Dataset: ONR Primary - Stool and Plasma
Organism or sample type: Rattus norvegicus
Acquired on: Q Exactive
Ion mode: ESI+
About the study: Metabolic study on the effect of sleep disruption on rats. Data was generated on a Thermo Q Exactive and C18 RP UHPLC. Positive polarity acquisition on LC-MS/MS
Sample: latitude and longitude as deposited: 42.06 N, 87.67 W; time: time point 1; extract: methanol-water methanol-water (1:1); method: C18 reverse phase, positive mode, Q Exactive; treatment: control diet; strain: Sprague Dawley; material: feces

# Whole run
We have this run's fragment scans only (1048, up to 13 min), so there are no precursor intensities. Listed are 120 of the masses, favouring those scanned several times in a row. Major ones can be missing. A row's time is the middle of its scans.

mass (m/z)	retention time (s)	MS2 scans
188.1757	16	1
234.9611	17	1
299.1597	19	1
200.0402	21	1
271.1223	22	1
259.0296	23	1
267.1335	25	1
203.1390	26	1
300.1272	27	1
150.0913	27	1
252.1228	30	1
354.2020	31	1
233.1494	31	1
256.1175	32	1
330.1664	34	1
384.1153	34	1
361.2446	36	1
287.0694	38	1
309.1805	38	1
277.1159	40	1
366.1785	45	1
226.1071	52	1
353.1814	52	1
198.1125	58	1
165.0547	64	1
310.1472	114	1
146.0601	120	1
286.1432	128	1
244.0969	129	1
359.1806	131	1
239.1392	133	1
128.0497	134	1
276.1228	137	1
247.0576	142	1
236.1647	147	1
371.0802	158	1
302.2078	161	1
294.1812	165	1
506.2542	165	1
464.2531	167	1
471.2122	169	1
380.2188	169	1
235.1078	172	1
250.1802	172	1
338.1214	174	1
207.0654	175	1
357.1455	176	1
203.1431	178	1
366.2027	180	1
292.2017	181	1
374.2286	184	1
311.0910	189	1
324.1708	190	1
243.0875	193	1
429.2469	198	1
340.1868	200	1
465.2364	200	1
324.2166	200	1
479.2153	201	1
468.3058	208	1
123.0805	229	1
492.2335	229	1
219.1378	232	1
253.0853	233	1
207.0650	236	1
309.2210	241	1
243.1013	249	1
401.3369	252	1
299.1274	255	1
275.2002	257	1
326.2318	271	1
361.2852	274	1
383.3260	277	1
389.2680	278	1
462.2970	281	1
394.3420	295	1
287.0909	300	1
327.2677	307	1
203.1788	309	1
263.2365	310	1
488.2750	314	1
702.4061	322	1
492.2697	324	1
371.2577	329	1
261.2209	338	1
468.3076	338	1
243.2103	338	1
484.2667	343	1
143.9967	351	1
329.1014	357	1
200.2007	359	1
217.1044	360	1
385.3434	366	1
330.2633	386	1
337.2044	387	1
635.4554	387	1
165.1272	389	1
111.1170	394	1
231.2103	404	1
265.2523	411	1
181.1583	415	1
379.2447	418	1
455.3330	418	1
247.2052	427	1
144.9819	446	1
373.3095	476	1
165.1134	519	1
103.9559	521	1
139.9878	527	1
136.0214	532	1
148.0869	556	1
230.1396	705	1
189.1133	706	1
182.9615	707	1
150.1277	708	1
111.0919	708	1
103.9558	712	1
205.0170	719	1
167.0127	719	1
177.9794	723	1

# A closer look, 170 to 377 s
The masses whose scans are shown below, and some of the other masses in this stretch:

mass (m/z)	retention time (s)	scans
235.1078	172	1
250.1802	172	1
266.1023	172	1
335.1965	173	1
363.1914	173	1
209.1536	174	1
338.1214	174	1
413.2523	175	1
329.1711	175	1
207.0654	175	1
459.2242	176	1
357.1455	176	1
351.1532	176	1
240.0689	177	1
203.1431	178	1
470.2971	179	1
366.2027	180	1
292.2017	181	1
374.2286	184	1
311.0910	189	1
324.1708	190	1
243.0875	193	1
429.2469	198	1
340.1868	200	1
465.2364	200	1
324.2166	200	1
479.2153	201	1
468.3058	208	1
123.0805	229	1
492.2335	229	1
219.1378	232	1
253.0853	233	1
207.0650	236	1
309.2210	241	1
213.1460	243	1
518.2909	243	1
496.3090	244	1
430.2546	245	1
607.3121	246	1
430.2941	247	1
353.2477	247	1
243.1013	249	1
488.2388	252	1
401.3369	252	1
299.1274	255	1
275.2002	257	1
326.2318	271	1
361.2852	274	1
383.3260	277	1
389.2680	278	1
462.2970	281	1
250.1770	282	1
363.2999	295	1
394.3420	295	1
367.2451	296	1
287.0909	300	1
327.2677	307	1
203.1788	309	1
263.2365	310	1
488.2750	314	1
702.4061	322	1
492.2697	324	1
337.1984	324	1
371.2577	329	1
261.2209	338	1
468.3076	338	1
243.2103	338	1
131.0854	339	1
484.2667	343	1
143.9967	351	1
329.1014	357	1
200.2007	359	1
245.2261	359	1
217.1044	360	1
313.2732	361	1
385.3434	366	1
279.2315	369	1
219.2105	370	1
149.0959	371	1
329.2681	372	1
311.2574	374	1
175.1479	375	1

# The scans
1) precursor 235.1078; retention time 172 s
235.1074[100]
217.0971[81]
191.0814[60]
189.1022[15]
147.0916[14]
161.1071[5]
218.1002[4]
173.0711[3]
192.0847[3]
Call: Tentatively 4-(2-hydroxyethyl)-6,7-dimethyl-1H-quinoxaline-2,3-dione, Cc1cc2[nH]c(=O)c(=O)n(CCO)c2cc1C (C12H14N2O3, [M+H]+). Estimated probability 0.56.
Peak formulas, by exact mass:
235.1074: precursor
217.0971: C12H13N2O2+ (loss of H2O)
191.0814: C10H11N2O2+ (loss of C2H4O)
189.1022: C11H13N2O+ (loss of CH2O2)
161.1071: C10H13N2+ (loss of C2H2O3)
147.0916: C9H11N2+ (loss of C3H4O3)
Structure candidates for C12H14N2O3 [M+H]+, most likely first:
4-(2-hydroxyethyl)-6,7-dimethyl-1H-quinoxaline-2,3-dione, Cc1cc2[nH]c(=O)c(=O)n(CCO)c2cc1C 56%
none of these 44%

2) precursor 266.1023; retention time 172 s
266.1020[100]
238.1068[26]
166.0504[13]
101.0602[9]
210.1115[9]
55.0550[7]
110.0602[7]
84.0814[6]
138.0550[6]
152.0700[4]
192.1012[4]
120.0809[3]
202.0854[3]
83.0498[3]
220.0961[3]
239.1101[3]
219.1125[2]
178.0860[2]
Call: The ion is C13H16NO5+. Estimated probability 0.92.
Peak formulas, by exact mass:
266.1020: precursor
192.1012: C11H14NO2+ (loss of C2H2O3)
178.0860: C10H12NO2+ (loss of C3H4O3)
166.0504: C8H8NO3+
152.0700: C8H10NO2+
138.0550: C7H8NO2+
120.0809: C8H10N+
110.0602: C6H8NO+
101.0602: C5H9O2+
84.0814: C5H10N+
83.0498: C5H7O+
55.0550: C4H7+

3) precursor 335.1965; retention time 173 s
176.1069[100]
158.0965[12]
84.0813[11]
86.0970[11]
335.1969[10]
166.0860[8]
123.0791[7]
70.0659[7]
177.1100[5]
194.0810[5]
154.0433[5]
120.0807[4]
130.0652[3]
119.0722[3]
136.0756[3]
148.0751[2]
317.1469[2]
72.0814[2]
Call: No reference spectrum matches. Formula candidates: C18H27N2O4+ 0.59. Top candidate: [M+H]+ of C18H26N2O4. Under C18H27N2O4+: assigned product ions: 194.0810 C10H12NO3+, 176.1069 C11H14NO+, 166.0860 C9H12NO2+, 158.0965 C11H12N+, 86.0970 C5H12N+, 84.0813 C5H10N+, 70.0659 C4H8N+.

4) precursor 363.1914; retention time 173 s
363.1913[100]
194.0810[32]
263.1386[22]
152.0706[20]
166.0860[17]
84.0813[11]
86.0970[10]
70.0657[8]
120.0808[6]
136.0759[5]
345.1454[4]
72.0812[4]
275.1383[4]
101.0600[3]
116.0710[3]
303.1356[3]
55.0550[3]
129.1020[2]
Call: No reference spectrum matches. Formula candidates: C19H27N2O5+ 0.56. Top candidate: [M+H]+ of C19H26N2O5. Under C19H27N2O5+: assigned ions: 303.1356 C16H19N2O4+, 263.1386 C14H19N2O3+, 194.0810 C10H12NO3+, 166.0860 C9H12NO2+, 152.0706 C8H10NO2+, 136.0759 C8H10NO+, 129.1020 C6H13N2O+, 120.0808 C8H10N+, 116.0710 C5H10NO2+, 101.0600 C5H9O2+, 86.0970 C5H12N+, 84.0813 C5H10N+, 72.0812 C4H10N+, 70.0657 C4H8N+, 55.0550 C4H7+.

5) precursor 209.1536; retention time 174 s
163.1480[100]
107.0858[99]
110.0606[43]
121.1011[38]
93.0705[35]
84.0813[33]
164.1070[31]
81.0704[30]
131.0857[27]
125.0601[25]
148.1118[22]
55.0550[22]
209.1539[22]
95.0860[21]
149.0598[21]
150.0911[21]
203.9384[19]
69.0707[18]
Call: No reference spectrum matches. No formula scored well. Precursor loses CH2O2 to 163.1480. By mass alone: 164.1070 C10H14NO+, 163.1480 C12H19+, 148.1118 C10H14N+, 125.0601 C7H9O2+, 121.1011 C9H13+, 107.0858 C8H11+, 95.0860 C7H11+, 93.0705 C7H9+, 81.0704 C6H9+.

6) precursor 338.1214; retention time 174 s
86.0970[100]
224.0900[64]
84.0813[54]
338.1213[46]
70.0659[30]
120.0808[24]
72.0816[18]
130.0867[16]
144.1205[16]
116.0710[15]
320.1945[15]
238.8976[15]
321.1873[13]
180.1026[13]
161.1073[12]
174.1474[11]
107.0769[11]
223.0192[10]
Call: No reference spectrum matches. No formula scored well. By mass alone: 161.1073 C10H13N2+, 130.0867 C6H12NO2+, 120.0808 C8H10N+, 116.0710 C5H10NO2+, 86.0970 C5H12N+, 84.0813 C5H10N+.

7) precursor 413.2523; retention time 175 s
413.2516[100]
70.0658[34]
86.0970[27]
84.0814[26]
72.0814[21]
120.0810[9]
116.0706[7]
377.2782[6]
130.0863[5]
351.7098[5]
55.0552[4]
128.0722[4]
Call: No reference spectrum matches. No formula scored well. By mass alone: 130.0863 C6H12NO2+, 120.0810 C8H10N+, 116.0706 C5H10NO2+, 86.0970 C5H12N+, 84.0814 C5H10N+, 72.0814 C4H10N+, 70.0658 C4H8N+.

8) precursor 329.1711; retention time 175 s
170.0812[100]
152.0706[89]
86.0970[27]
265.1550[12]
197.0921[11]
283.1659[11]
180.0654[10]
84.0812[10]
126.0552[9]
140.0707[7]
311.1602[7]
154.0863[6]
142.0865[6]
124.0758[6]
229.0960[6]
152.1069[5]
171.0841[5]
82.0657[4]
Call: Ion C15H25N2O6+, likely [M+H]+ of C15H24N2O6; structure open. Estimated probability 0.88. Class: Carboxylic acids and derivatives.
Peak formulas, by exact mass:
311.1602: C15H23N2O5+ (loss of H2O)
283.1659: C14H23N2O4+ (loss of CH2O2)
265.1550: C14H21N2O3+ (loss of CH2O2 + H2O)
197.0921: C9H13N2O3+
180.0654: C9H10NO3+
170.0812: C8H12NO3+
154.0863: C8H12NO2+
152.1069: C9H14NO+
152.0706: C8H10NO2+
142.0865: C7H12NO2+
140.0707: C7H10NO2+
126.0552: C6H8NO2+
124.0758: C7H10NO+
86.0970: C5H12N+
84.0812: C5H10N+
82.0657: C5H8N+

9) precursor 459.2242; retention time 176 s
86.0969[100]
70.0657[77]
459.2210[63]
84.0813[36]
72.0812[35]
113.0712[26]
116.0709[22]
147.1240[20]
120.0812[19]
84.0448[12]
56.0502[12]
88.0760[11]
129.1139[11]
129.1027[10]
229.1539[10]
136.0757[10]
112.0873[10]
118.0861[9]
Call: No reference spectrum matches. No formula scored well. By mass alone: 147.1240 C5H15N4O+, 136.0757 C8H10NO+, 129.1139 C5H13N4+, 129.1027 C6H13N2O+, 120.0812 C8H10N+, 118.0861 C5H12NO2+, 116.0709 C5H10NO2+, 113.0712 C5H9N2O+, 112.0873 C5H10N3+, 88.0760 C4H10NO+, 86.0969 C5H12N+, 84.0813 C5H10N+, 84.0448 C4H6NO+, 72.0812 C4H10N+, 70.0657 C4H8N+.

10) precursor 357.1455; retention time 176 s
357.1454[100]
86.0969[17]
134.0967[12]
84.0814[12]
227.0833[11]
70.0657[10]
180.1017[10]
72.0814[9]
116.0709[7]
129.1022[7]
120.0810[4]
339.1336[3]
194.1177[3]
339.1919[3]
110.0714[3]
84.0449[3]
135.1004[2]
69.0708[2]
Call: Tentative composition C19H21N2O5+. Estimated probability 0.73.
Peak formulas, by exact mass:
357.1454: precursor
339.1336: C19H19N2O4+ (loss of H2O)
194.1177: C11H16NO2+
180.1017: C10H14NO2+
134.0967: C9H12N+
129.1022: C6H13N2O+
120.0810: C8H10N+
116.0709: C5H10NO2+
86.0969: C5H12N+
84.0814: C5H10N+
84.0449: C4H6NO+
72.0814: C4H10N+
70.0657: C4H8N+
69.0708: C5H9+

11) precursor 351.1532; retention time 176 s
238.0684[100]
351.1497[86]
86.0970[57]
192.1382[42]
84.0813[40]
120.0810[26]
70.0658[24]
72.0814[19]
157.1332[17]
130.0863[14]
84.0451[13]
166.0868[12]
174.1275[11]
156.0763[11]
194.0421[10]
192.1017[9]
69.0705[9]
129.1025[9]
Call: Comes out with scan 8, and together they fit one molecule, C15H24N2O6, as [M+H]+ there and [M+Na]+ here. Going by this scan only: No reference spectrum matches. No formula scored well. By mass alone: 174.1275 C12H16N+, 166.0868 C9H12NO2+, 130.0863 C6H12NO2+, 129.1025 C6H13N2O+, 120.0810 C8H10N+, 86.0970 C5H12N+, 84.0813 C5H10N+, 84.0451 C4H6NO+, 72.0814 C4H10N+, 70.0658 C4H8N+, 69.0705 C5H9+.

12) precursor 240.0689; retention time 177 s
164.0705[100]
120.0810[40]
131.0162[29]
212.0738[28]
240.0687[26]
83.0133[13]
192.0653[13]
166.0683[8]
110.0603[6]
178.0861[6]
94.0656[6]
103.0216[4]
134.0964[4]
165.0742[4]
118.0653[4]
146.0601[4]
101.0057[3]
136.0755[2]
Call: Tentative composition C11H14NO3S+. Estimated probability 0.58.
Peak formulas, by exact mass:
240.0687: precursor
212.0738: C10H14NO2S+ (loss of CO)
192.0653: C10H10NO3+ (loss of CH4S)
178.0861: C10H12NO2+ (loss of CH2OS)
166.0683: C9H12NS+ (loss of C2H2O3)
164.0705: C9H10NO2+ (loss of C2H4OS)
134.0964: C9H12N+
131.0162: C5H7O2S+
120.0810: C8H10N+
110.0603: C6H8NO+
103.0216: C4H7OS+
94.0656: C6H8N+
83.0133: C4H3O2+
Structure candidates for C11H13NO3S [M+H]+, most likely first:
CSCCC1C(=O)OCc2ccc(C=O)n21 10%
none of these 90%

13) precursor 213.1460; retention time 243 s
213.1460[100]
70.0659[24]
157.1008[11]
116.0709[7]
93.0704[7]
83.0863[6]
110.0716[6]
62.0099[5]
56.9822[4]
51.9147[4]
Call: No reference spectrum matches. No formula scored well. By mass alone: 110.0716 C5H8N3+.

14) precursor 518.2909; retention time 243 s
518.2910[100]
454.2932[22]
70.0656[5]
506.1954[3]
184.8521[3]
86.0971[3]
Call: Tentative composition C27H45NNaO5S+. Estimated probability 0.59. Class: Steroids and steroid derivatives.
Peak formulas, by exact mass:
518.2910: precursor
454.2932: C26H41NNaO4+ (loss of CH4OS)
86.0971: C5H12N+
70.0656: C4H8N+

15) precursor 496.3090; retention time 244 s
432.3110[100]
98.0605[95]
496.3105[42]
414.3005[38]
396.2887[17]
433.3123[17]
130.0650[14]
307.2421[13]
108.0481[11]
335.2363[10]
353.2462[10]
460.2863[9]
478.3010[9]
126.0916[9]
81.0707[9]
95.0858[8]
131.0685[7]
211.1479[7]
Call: Ion C27H46NO5S+, likely [M+H]+ of C27H45NO5S; structure open. Estimated probability 0.77.
Peak formulas, by exact mass:
496.3105: precursor
478.3010: C27H44NO4S+ (loss of H2O)
432.3110: C26H42NO4+ (loss of CH4OS)
414.3005: C26H40NO3+
396.2887: C23H40O5+•
335.2363: C24H31O+
211.1479: C16H19+
130.0650: C9H8N+
126.0916: C7H12NO+
108.0481: C3H10NOS+
98.0605: C5H8NO+
95.0858: C7H11+
81.0707: C6H9+
Structure candidates for C27H45NO5S [M+H]+, most likely first:
CC(CCC(=O)NCCS(C)=O)C1CCC2C3C(O)CC4CC(O)CCC4(C)C3CC(=O)C12C (in silico) 20%
none of these 80%

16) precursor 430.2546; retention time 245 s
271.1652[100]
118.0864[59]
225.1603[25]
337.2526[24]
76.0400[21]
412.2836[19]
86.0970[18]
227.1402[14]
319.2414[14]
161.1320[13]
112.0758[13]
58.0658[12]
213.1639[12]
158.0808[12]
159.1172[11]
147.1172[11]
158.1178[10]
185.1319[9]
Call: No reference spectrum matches. Formula candidates: C20H36N3O7+ 0.24. By mass alone: 159.1172 C12H15+, 158.1178 C8H16NO2+, 147.1172 C11H15+, 118.0864 C5H12NO2+, 112.0758 C6H10NO+, 86.0970 C5H12N+, 76.0400 C2H6NO2+, 58.0658 C3H8N+.

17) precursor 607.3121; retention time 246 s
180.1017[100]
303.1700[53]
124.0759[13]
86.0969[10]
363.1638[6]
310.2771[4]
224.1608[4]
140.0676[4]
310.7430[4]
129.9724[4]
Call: Ion C33H43N4O7+, likely [M+H]+ of C33H42N4O7; structure open. Estimated probability 0.71.
Peak formulas, by exact mass:
303.1700: C17H23N2O3+
224.1608: C8H22N3O4+
180.1017: C10H14NO2+
124.0759: C7H10NO+
86.0969: C5H12N+

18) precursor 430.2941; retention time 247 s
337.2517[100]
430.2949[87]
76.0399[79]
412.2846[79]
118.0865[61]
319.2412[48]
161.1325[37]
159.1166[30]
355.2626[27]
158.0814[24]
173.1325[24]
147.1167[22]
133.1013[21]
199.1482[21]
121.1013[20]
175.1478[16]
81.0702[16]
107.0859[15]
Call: The ion is C26H40NO4+. Estimated probability 1.00.
Peak formulas, by exact mass:
430.2949: precursor
412.2846: C26H38NO3+ (loss of H2O)
355.2626: C24H35O2+ (loss of C2H5NO2)
199.1482: C15H19+
175.1478: C13H19+
173.1325: C13H17+
161.1325: C12H17+
159.1166: C12H15+
158.0814: C7H12NO3+
147.1167: C11H15+
133.1013: C10H13+
121.1013: C9H13+
118.0865: C5H12NO2+
107.0859: C8H11+
81.0702: C6H9+
76.0399: C2H6NO2+

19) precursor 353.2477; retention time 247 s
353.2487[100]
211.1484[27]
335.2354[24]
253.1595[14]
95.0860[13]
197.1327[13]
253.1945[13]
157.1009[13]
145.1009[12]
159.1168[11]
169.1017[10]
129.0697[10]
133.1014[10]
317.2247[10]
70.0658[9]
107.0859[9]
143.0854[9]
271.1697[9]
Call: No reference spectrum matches. No formula scored well. By mass alone: 169.1017 C13H13+, 159.1168 C12H15+, 157.1009 C12H13+, 145.1009 C11H13+, 143.0854 C11H11+, 133.1014 C10H13+, 129.0697 C10H9+, 107.0859 C8H11+, 95.0860 C7H11+, 70.0658 C4H8N+.

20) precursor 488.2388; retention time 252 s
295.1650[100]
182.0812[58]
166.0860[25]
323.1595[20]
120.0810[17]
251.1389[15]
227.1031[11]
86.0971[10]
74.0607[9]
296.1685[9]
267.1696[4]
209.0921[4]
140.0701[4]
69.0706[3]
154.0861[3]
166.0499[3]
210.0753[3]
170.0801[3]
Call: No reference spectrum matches. No formula scored well. By mass alone: 120.0810 C8H10N+, 86.0971 C5H12N+, 74.0607 C3H8NO+.

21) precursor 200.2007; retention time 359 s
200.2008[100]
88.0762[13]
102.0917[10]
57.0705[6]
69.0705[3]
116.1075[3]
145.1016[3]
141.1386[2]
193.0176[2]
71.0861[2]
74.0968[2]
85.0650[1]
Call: Ion C12H26NO+, likely [M+H]+ of C12H25NO; structure open. Estimated probability 0.97. Class: Fatty Acyls.
Peak formulas, by exact mass:
200.2008: precursor
116.1075: C6H14NO+ (loss of C6H12)
102.0917: C5H12NO+ (loss of C7H14)
88.0762: C4H10NO+
85.0650: C5H9O+
74.0968: C4H12N+
71.0861: C5H11+
69.0705: C5H9+
57.0705: C4H9+
Structure candidates for C12H25NO [M+H]+, most likely first:
Dodecanamide, CCCCCCCCCCCC(N)=O 38%
N,N-Dimethyldecanamide, CCCCCCCCCC(=O)N(C)C 6%
none of these 56%

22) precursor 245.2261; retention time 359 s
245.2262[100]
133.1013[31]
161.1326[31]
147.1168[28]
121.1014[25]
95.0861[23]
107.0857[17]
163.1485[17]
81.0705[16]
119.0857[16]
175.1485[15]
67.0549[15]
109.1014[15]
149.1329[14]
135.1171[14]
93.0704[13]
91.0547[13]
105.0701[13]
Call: The ion is C18H29+. Estimated probability 1.00.
Peak formulas, by exact mass:
245.2262: precursor
175.1485: C13H19+ (loss of C5H10)
163.1485: C12H19+ (loss of C6H10)
161.1326: C12H17+ (loss of C6H12)
149.1329: C11H17+ (loss of C7H12)
147.1168: C11H15+ (loss of C7H14)
135.1171: C10H15+
133.1013: C10H13+
121.1014: C9H13+
119.0857: C9H11+
109.1014: C8H13+
107.0857: C8H11+
105.0701: C8H9+
95.0861: C7H11+
93.0704: C7H9+
91.0547: C7H7+
81.0705: C6H9+
67.0549: C5H7+

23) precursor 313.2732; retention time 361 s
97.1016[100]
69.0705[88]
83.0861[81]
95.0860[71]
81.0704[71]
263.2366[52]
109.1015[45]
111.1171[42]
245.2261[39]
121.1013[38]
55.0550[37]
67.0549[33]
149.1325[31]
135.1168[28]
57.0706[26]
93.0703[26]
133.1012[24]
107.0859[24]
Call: The ion is C19H37O3+. Estimated probability 1.00. Class: Fatty Acyls.
Peak formulas, by exact mass:
263.2366: C18H31O+
245.2261: C18H29+
149.1325: C11H17+
135.1168: C10H15+
133.1012: C10H13+
121.1013: C9H13+
111.1171: C8H15+
109.1015: C8H13+
107.0859: C8H11+
97.1016: C7H13+
95.0860: C7H11+
93.0703: C7H9+
83.0861: C6H11+
81.0704: C6H9+
69.0705: C5H9+
67.0549: C5H7+
57.0706: C4H9+
55.0550: C4H7+

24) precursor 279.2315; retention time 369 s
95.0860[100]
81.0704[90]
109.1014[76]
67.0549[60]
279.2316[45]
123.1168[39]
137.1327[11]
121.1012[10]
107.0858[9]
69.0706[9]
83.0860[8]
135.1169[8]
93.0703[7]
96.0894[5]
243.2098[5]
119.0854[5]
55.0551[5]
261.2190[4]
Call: The ion is C18H31O2+. Estimated probability 1.00. Class: Fatty Acyls.
Peak formulas, by exact mass:
279.2316: precursor
137.1327: C10H17+
135.1169: C10H15+
123.1168: C9H15+
121.1012: C9H13+
119.0854: C9H11+
109.1014: C8H13+
107.0858: C8H11+
95.0860: C7H11+
93.0703: C7H9+
83.0860: C6H11+
81.0704: C6H9+
69.0706: C5H9+
67.0549: C5H7+
55.0551: C4H7+

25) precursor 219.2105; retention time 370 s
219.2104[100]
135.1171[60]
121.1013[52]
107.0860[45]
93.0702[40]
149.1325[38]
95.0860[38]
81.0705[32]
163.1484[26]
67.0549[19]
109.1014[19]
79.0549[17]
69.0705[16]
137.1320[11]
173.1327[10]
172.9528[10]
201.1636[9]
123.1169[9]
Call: The ion is C16H27+. Estimated probability 1.00.
Peak formulas, by exact mass:
219.2104: precursor
163.1484: C12H19+ (loss of C4H8)
149.1325: C11H17+ (loss of C5H10)
137.1320: C10H17+ (loss of C6H10)
135.1171: C10H15+ (loss of C6H12)
123.1169: C9H15+ (loss of C7H12)
121.1013: C9H13+ (loss of C7H14)
109.1014: C8H13+
107.0860: C8H11+
95.0860: C7H11+
93.0702: C7H9+
81.0705: C6H9+
79.0549: C6H7+
69.0705: C5H9+
67.0549: C5H7+

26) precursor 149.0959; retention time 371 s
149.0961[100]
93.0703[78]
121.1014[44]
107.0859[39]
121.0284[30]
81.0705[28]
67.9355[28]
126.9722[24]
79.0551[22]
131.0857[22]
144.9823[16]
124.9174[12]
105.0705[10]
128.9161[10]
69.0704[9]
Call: The ion is C10H13O+. Estimated probability 1.00.
Peak formulas, by exact mass:
149.0961: precursor
131.0857: C10H11+ (loss of H2O)
121.1014: C9H13+ (loss of CO)
107.0859: C8H11+ (loss of C2H2O)
105.0705: C8H9+ (loss of C2H4O)
93.0703: C7H9+ (loss of C3H4O)
81.0705: C6H9+ (loss of C4H4O)
79.0551: C6H7+ (loss of C4H6O)
69.0704: C5H9+ (loss of C5H4O)

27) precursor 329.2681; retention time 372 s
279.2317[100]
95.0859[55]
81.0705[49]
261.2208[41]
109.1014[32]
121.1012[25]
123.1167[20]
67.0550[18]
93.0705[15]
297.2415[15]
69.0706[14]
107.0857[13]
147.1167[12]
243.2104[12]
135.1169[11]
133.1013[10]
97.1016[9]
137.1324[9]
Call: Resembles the [M+H]+ spectrum of 8-hydroxy-8-(3-octyloxiran-2-yl)octanoic acid (CCCCCCCCC1OC1C(O)CCCCCCC(=O)O, m/z 315.2530); the precursor differs by +CH2. So [M+H]+ of C19H36O4. The link is tentative.
Peak formulas, by exact mass:
279.2317: C18H31O2+
261.2208: C18H29O+
243.2104: C18H27+
147.1167: C11H15+
137.1324: C10H17+
135.1169: C10H15+
133.1013: C10H13+
123.1167: C9H15+
121.1012: C9H13+
109.1014: C8H13+
107.0857: C8H11+
97.1016: C7H13+
95.0859: C7H11+
93.0705: C7H9+
81.0705: C6H9+

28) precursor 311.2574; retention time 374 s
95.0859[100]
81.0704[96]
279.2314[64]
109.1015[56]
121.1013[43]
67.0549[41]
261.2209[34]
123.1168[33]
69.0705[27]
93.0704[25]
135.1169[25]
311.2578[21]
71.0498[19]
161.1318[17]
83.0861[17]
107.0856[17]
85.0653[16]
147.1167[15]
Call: Comes out with scan 27, and the two masses fit one molecule, C19H36O4, as [M+H]+ there and [M+H-H2O]+ here. That would make the ion C19H35O3+.
Peak formulas, by exact mass:
311.2578: precursor
279.2314: C18H31O2+ (loss of CH4O)
261.2209: C18H29O+
161.1318: C12H17+
147.1167: C11H15+
135.1169: C10H15+
123.1168: C9H15+
121.1013: C9H13+
109.1015: C8H13+
107.0856: C8H11+
95.0859: C7H11+
93.0704: C7H9+
85.0653: C5H9O+
83.0861: C6H11+
81.0704: C6H9+
71.0498: C4H7O+
69.0705: C5H9+
67.0549: C5H7+

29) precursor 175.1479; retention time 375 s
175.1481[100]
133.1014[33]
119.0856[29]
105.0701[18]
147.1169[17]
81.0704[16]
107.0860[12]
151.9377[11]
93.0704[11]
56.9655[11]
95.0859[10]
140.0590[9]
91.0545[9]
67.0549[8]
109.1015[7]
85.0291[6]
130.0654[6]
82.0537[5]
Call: The ion is C13H19+. Estimated probability 1.00.
Peak formulas, by exact mass:
175.1481: precursor
147.1169: C11H15+ (loss of C2H4)
133.1014: C10H13+ (loss of C3H6)
119.0856: C9H11+ (loss of C4H8)
109.1015: C8H13+ (loss of C5H6)
107.0860: C8H11+ (loss of C5H8)
105.0701: C8H9+ (loss of C5H10)
95.0859: C7H11+ (loss of C6H8)
93.0704: C7H9+ (loss of C6H10)
91.0545: C7H7+ (loss of C6H12)
81.0704: C6H9+ (loss of C7H10)
67.0549: C5H7+

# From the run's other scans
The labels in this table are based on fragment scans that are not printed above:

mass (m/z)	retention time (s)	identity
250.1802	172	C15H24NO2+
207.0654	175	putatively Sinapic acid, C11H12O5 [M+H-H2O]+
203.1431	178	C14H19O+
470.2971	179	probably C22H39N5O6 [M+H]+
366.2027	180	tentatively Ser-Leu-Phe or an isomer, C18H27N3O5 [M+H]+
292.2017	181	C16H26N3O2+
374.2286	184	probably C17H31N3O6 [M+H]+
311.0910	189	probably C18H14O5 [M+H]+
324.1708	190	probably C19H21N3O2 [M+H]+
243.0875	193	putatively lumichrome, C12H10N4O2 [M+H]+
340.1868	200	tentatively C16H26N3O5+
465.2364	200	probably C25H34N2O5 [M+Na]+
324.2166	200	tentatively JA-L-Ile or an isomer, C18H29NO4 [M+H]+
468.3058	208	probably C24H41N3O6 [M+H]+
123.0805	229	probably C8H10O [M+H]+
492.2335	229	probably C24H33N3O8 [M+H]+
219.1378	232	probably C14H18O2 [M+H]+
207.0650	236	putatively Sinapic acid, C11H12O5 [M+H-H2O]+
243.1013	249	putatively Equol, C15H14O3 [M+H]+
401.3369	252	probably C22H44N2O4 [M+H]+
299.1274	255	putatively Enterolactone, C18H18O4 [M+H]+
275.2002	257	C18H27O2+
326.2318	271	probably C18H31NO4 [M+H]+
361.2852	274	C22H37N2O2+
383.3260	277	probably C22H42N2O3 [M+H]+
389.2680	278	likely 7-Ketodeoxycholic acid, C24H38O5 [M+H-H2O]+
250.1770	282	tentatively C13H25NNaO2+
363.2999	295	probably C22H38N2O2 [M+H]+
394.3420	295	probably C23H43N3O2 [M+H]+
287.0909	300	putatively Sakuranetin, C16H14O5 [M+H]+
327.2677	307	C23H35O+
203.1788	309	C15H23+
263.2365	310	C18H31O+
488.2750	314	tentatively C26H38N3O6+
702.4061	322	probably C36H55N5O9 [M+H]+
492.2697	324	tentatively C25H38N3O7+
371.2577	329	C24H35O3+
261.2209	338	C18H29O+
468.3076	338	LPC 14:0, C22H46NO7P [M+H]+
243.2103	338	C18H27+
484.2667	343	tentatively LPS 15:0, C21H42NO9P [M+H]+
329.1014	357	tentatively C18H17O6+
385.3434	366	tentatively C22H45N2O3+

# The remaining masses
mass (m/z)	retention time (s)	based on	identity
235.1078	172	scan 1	tentatively 4-(2-hydroxyethyl)-6,7-dimethyl-1H-quinoxaline-2,3-dione, C12H14N2O3 [M+H]+
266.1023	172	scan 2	C13H16NO5+
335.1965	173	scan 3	no label
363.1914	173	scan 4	no label
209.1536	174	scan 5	no label
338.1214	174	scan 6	no label
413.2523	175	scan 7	no label
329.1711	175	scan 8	probably C15H24N2O6 [M+H]+
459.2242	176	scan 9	no label
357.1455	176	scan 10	tentatively C19H21N2O5+
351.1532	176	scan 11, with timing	probably [M+Na]+ of the molecule that gives 329.1711 (C15H24N2O6)
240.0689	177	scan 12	tentatively C11H14NO3S+
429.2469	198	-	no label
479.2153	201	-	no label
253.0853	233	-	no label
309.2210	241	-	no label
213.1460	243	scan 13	no label
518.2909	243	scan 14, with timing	probably [M+Na]+ of the molecule that gives 496.3090 (C27H45NO5S)
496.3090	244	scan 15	probably C27H45NO5S [M+H]+
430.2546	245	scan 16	no label
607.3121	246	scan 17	probably C33H42N4O7 [M+H]+
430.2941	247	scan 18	C26H40NO4+
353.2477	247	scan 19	no label
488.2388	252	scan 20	no label
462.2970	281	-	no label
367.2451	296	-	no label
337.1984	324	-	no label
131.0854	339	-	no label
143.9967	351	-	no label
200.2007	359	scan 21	probably C12H25NO [M+H]+
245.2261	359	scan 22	C18H29+
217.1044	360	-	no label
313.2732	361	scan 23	C19H37O3+
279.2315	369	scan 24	C18H31O2+
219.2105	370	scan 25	C16H27+
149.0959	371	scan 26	C10H13O+
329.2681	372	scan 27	probably C19H36O4 [M+H]+
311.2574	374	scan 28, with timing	probably [M+H-H2O]+ of the molecule that gives 329.2681 (C19H36O4)
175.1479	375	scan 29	C13H19+

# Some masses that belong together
- At 175 s, 2 masses probably come from one molecule, C15H24N2O6: 329.1711 [M+H]+ and 351.1532 [M+Na]+.
- At 244 s, 2 masses probably come from one molecule, C27H45NO5S: 496.3090 [M+H]+ and 518.2909 [M+Na]+.
- At 372 s, 2 masses probably come from one molecule, C19H36O4: 329.2681 [M+H]+ and 311.2574 [M+H-H2O]+.